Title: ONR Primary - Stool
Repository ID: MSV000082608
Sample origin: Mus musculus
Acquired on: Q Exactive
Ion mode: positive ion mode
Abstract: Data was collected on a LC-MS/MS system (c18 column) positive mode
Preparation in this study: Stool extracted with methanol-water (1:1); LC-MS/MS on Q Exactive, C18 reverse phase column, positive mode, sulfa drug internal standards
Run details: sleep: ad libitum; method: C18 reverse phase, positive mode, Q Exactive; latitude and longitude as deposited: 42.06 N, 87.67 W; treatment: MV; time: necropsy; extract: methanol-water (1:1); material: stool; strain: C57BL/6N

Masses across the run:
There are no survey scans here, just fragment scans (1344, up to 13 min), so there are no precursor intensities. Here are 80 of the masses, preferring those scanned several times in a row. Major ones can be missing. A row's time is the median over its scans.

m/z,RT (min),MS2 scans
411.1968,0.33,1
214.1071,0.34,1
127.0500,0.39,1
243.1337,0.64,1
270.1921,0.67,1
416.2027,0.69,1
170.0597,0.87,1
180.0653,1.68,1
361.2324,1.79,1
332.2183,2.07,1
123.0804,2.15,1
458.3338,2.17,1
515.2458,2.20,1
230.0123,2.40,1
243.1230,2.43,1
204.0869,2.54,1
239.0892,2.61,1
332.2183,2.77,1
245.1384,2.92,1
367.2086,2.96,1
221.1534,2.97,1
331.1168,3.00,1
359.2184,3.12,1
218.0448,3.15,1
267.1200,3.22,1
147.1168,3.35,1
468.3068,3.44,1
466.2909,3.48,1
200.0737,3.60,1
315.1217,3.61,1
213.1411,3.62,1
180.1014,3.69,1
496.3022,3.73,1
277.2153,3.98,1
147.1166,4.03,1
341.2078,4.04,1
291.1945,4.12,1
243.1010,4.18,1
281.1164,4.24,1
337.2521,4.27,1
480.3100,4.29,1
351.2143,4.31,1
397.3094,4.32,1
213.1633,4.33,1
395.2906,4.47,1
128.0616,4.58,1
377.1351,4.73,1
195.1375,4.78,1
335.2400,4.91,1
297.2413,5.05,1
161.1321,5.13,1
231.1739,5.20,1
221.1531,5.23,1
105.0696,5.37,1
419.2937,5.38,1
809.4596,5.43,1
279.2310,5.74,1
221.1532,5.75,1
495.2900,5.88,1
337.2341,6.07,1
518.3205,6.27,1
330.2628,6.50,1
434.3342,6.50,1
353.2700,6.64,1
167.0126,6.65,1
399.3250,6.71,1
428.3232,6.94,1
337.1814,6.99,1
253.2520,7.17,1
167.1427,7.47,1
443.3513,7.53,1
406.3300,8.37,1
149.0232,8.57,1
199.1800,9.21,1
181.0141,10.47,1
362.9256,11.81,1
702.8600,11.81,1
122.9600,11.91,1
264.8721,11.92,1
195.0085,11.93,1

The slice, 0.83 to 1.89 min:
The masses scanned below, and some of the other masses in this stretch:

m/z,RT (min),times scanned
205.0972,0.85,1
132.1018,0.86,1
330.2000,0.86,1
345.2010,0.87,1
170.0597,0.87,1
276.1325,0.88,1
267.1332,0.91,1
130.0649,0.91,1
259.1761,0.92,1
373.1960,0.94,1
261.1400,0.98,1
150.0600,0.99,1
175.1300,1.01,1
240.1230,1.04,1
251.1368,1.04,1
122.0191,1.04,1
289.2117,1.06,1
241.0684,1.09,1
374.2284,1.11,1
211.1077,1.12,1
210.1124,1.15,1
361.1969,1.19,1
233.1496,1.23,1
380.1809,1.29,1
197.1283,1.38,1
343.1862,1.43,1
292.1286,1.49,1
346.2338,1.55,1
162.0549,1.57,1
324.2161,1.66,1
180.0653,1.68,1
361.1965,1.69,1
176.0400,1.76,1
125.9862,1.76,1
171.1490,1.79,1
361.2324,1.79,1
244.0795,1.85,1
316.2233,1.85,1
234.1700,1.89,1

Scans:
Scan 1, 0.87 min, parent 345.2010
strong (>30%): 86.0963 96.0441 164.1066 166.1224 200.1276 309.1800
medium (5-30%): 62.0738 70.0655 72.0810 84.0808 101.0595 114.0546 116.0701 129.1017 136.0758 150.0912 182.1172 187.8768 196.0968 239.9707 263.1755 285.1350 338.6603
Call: Tentative composition C16H29N2O6+. (p = 0.57).
Fragment ions: 70.0655 = C4H8N+; 72.0810 = C4H10N+; 84.0808 = C5H10N+; 86.0963 = C5H12N+; 96.0441 = C5H6NO+; 101.0595 = C5H9O2+; 114.0546 = C5H8NO2+; 116.0701 = C5H10NO2+; 129.1017 = C6H13N2O+; 136.0758 = C8H10NO+; 150.0912 = C9H12NO+; 164.1066 = C10H14NO+; 166.1224 = C10H16NO+; 182.1172 = C10H16NO2+; 196.0968 = C10H14NO3+; 200.1276 = C10H18NO3+; 263.1755 = C15H23N2O2+; 309.1800 = C16H25N2O4+ (2 H2O lost)

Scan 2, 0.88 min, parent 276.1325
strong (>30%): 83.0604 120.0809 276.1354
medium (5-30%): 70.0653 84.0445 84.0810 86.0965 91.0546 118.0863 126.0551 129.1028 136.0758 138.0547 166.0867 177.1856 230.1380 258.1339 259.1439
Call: [M+H-H2O]+ of C14H19N3O4; a weak lead is Gln-Phe, NC(=O)CCC(N)C(=O)NC(Cc1ccccc1)C(=O)O or something close to it. (p = 0.52).
Fragment ions: 70.0653 = C4H8N+; 83.0604 = C4H7N2+; 84.0445 = C4H6NO+; 84.0810 = C5H10N+; 86.0965 = C5H12N+; 91.0546 = C7H7+; 118.0863 = C5H12NO2+; 120.0809 = C8H10N+; 126.0551 = C6H8NO2+; 129.1028 = C6H13N2O+; 136.0758 = C8H10NO+; 138.0547 = C7H8NO2+; 166.0867 = C9H12NO2+; 276.1354 = precursor

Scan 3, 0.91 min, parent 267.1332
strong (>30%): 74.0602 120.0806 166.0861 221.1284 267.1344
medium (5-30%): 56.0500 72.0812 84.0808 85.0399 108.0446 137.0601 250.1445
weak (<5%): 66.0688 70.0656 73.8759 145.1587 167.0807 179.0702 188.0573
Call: C13H18N2O4, [M+H]+: H-Thr-Phe-OH or an isomer (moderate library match). CC(O)C(N)C(=O)NC(Cc1ccccc1)C(=O)O.
Fragment ions: 56.0500 = C3H6N+; 70.0656 = C4H8N+; 72.0812 = C4H10N+; 74.0602 = C3H8NO+; 84.0808 = C5H10N+; 120.0806 = C8H10N+; 137.0601 = C8H9O2+; 166.0861 = C9H12NO2+; 221.1284 = C12H17N2O2+ (CH2O2 lost); 267.1344 = precursor

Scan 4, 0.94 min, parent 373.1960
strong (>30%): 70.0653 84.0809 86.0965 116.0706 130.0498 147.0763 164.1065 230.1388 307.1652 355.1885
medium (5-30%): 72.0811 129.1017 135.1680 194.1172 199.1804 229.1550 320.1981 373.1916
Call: Tentative composition C17H29N2O7+. A better scan would help confirm this. (p = 0.83).
Fragment ions: 70.0653 = C4H8N+; 72.0811 = C4H10N+; 84.0809 = C5H10N+; 86.0965 = C5H12N+; 116.0706 = C5H10NO2+; 129.1017 = C6H13N2O+; 130.0498 = C5H8NO3+; 147.0763 = C5H11N2O3+; 164.1065 = C10H14NO+; 194.1172 = C11H16NO2+; 199.1804 = C11H23N2O+; 229.1550 = C11H21N2O3+; 230.1388 = C11H20NO4+; 307.1652 = C16H23N2O4+

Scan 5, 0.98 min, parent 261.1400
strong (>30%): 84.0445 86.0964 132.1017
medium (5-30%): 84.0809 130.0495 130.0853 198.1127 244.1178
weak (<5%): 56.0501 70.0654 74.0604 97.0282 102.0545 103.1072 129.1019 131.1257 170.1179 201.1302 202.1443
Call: Small ions: 132.1017 C6H14NO2+, 84.0809 C5H10N+, 84.0445 C4H6NO+.

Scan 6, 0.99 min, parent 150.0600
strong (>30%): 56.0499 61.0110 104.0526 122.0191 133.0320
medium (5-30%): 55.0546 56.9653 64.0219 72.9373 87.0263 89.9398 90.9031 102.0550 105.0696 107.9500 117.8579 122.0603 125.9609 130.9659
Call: C5H12NO2S+; most likely C5H11NO2S as [M+H]+. No structure assigned. (p = 0.81).
Fragment ions: 55.0546 = C4H7+ (CH5NO2S lost); 56.0499 = C3H6N+ (C2H6O2S lost); 61.0110 = C2H5S+ (C3H7NO2 lost); 64.0219 = CH6NS+ (C4H6O2 lost); 87.0263 = C4H7S+ (CH5NO2 lost); 102.0550 = C4H8NO2+ (CH4S lost); 104.0526 = C4H10NS+ (CH2O2 lost); 133.0320 = C5H9O2S+ (NH3 lost)
Possible structures for C5H11NO2S [M+H]+ (probability): Methionine, CSCCC(N)C(=O)O 14%; something else 86%

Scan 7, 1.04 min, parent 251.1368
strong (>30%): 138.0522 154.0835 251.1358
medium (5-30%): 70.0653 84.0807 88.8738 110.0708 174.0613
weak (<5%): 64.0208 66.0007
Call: C11H20N2NaO3+; most likely C11H20N2O3 as [M+Na]+. No structure assigned. (p = 0.95).
Fragment ions: 70.0653 = C4H8N+; 84.0807 = C5H10N+; 138.0522 = C5H9NNaO2+; 154.0835 = C6H13NNaO2+ (C5H7NO lost); 251.1358 = precursor
Possible structures for C11H20N2O3 [M+Na]+ (probability): Leucylproline, CC(C)CC(N)C(=O)N1CCCC1C(=O)O 19%; H-Ile-Pro-OH, CCC(C)C(N)C(=O)N1CCCC1C(=O)O 13%; Pro-ile, CCC(C)C(NC(=O)C1CCCN1)C(=O)O 5%; something else 63%

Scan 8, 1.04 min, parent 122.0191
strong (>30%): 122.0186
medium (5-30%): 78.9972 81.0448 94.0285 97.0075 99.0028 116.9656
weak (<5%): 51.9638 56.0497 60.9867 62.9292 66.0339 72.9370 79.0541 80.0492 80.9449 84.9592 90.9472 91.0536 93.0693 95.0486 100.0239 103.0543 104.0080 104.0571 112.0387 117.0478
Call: Not annotated.

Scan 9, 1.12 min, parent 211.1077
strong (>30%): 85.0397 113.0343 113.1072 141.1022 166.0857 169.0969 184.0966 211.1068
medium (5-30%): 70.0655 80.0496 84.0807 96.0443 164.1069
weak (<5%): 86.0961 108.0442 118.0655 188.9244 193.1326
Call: Composition C10H15N2O3+; not identified further. (p = 0.94).
Fragment ions: 70.0655 = C4H8N+; 80.0496 = C5H6N+; 84.0807 = C5H10N+; 85.0397 = C3H5N2O+; 86.0961 = C5H12N+; 96.0443 = C5H6NO+; 108.0442 = C6H6NO+; 113.0343 = C4H5N2O2+ (C6H10O lost); 113.1072 = C6H13N2+ (C4H2O3 lost); 118.0655 = C8H8N+ (C2H7NO3 lost); 141.1022 = C7H13N2O+ (C3H2O2 lost); 166.0857 = C9H12NO2+ (CH3NO lost); 169.0969 = C8H13N2O2+ (C2H2O lost); 184.0966 = C9H14NO3+ (HCN lost); 211.1068 = precursor

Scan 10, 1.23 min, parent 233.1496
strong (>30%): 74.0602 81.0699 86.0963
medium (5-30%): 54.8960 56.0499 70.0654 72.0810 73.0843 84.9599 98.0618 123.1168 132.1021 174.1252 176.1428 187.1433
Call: C10H21N2O4+; most likely C10H20N2O4 as [M+H]+. No structure assigned. (p = 0.98).
Fragment ions: 56.0499 = C3H6N+; 70.0654 = C4H8N+; 72.0810 = C4H10N+; 74.0602 = C3H8NO+; 81.0699 = C6H9+; 86.0963 = C5H12N+; 123.1168 = C9H15+; 132.1021 = C6H14NO2+; 187.1433 = C9H19N2O2+ (CH2O2 lost)

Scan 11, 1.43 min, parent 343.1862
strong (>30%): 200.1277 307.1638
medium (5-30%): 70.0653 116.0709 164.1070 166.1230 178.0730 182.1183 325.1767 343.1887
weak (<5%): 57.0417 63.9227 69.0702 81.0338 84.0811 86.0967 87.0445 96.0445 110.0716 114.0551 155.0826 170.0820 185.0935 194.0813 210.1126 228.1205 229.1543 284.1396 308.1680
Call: C16H27N2O6+; most likely C16H26N2O6 as [M+H]+. No structure assigned. (p = 0.92).
Fragment ions: 70.0653 = C4H8N+; 84.0811 = C5H10N+; 86.0967 = C5H12N+; 116.0709 = C5H10NO2+; 164.1070 = C10H14NO+; 166.1230 = C10H16NO+; 178.0730 = C9H10N2O2+•; 182.1183 = C10H16NO2+; 200.1277 = C10H18NO3+; 307.1638 = C16H23N2O4+ (2 H2O lost); 325.1767 = C16H25N2O5+ (H2O lost); 343.1887 = precursor

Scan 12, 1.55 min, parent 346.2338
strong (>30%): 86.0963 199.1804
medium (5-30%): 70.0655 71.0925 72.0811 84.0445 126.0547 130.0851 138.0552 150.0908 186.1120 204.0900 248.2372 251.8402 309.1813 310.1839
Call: C16H32N3O5+; most likely C16H31N3O5 as [M+H]+. No structure assigned. (p = 0.91).
Fragment ions: 70.0655 = C4H8N+; 72.0811 = C4H10N+; 84.0445 = C4H6NO+; 86.0963 = C5H12N+; 126.0547 = C6H8NO2+; 130.0851 = C6H12NO2+; 138.0552 = C7H8NO2+; 150.0908 = C9H12NO+; 186.1120 = C9H16NO3+; 199.1804 = C11H23N2O+

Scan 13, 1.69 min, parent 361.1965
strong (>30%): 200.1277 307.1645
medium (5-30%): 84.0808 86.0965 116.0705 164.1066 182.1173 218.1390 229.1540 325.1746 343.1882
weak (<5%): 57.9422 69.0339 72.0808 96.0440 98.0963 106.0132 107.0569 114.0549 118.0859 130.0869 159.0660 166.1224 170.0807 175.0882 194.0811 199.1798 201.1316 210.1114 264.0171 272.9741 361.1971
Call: C16H29N2O7+; most likely C16H28N2O7 as [M+H]+. No structure assigned. (p = 0.77).
Fragment ions: 84.0808 = C5H10N+; 86.0965 = C5H12N+; 116.0705 = C5H10NO2+; 164.1066 = C10H14NO+; 182.1173 = C10H16NO2+; 199.1798 = C11H23N2O+; 200.1277 = C10H18NO3+; 218.1390 = C10H20NO4+; 229.1540 = C11H21N2O3+; 307.1645 = C16H23N2O4+ (3 H2O lost); 325.1746 = C16H25N2O5+ (2 H2O lost); 361.1971 = precursor

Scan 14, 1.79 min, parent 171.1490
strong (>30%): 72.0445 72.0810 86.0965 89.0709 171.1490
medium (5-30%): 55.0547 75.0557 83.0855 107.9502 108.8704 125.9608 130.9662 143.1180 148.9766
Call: C9H19N2O+; most likely C9H18N2O as [M+H]+. No structure assigned. (p = 0.98).
Fragment ions: 55.0547 = C4H7+; 72.0445 = C3H6NO+ (C6H13N lost); 72.0810 = C4H10N+ (C5H9NO lost); 75.0557 = C2H7N2O+ (C7H12 lost); 83.0855 = C6H11+ (C3H8N2O lost); 86.0965 = C5H12N+ (C4H7NO lost); 89.0709 = C3H9N2O+ (C6H10 lost); 143.1180 = C7H15N2O+ (C2H4 lost); 171.1490 = precursor

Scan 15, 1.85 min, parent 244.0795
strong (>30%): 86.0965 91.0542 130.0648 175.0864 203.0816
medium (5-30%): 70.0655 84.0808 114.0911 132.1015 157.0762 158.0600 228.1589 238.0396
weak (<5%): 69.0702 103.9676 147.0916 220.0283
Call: Small ions: 130.0648 C9H8N+, 91.0542 C7H7+, 86.0965 C5H12N+, 84.0808 C5H10N+, 70.0655 C4H8N+.

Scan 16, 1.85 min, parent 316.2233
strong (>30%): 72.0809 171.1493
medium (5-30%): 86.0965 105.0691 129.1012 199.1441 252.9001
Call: [M+H]+ of C15H29N3O4; probably CC(C)C(N)C(=O)NC(C(=O)NC(C(=O)O)C(C)C)C(C)C or a near isomer. (p = 0.75).
Fragment ions: 72.0809 = C4H10N+; 86.0965 = C5H12N+; 105.0691 = C8H9+; 129.1012 = C6H13N2O+; 171.1493 = C9H19N2O+; 199.1441 = C10H19N2O2+

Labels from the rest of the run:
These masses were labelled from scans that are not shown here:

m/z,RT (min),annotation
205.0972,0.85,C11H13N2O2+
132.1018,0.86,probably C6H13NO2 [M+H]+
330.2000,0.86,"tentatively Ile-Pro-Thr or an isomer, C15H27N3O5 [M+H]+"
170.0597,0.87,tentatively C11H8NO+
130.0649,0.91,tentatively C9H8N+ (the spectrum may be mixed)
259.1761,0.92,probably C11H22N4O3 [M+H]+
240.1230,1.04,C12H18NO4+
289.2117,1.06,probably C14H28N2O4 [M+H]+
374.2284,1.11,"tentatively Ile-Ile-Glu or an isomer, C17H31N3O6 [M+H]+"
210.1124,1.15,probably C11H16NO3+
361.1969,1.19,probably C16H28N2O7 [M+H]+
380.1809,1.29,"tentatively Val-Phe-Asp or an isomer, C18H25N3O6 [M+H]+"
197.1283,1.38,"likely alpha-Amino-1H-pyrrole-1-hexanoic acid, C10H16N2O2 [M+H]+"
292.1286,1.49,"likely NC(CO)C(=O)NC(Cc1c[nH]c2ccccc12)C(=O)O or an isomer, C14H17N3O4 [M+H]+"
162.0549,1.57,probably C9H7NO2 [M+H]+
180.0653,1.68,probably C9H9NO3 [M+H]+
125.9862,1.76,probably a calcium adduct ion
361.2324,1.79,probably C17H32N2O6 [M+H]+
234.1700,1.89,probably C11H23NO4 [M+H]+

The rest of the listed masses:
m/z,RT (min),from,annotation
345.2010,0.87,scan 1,tentatively C16H29N2O6+
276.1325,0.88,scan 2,"tentatively Gln-Phe or an isomer, C14H19N3O4 [M+H-H2O]+"
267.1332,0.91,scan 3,"tentatively H-Thr-Phe-OH or an isomer, C13H18N2O4 [M+H]+"
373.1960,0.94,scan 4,tentatively C17H29N2O7+
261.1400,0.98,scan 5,no label
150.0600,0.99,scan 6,probably C5H11NO2S [M+H]+
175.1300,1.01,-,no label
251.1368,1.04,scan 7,probably C11H20N2O3 [M+Na]+
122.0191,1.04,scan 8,no label
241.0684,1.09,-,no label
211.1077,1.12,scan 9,C10H15N2O3+
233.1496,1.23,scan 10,probably C10H20N2O4 [M+H]+
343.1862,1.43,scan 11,probably C16H26N2O6 [M+H]+
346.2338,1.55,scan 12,probably C16H31N3O5 [M+H]+
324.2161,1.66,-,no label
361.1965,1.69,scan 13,probably C16H28N2O7 [M+H]+
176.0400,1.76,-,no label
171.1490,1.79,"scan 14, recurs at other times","probably C9H18N2O [M+H]+ (perhaps background, or a peak's tail)"
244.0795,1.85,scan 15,no label
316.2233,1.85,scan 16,"likely CC(C)C(N)C(=O)NC(C(=O)NC(C(=O)O)C(C)C)C(C)C or an isomer, C15H29N3O4 [M+H]+"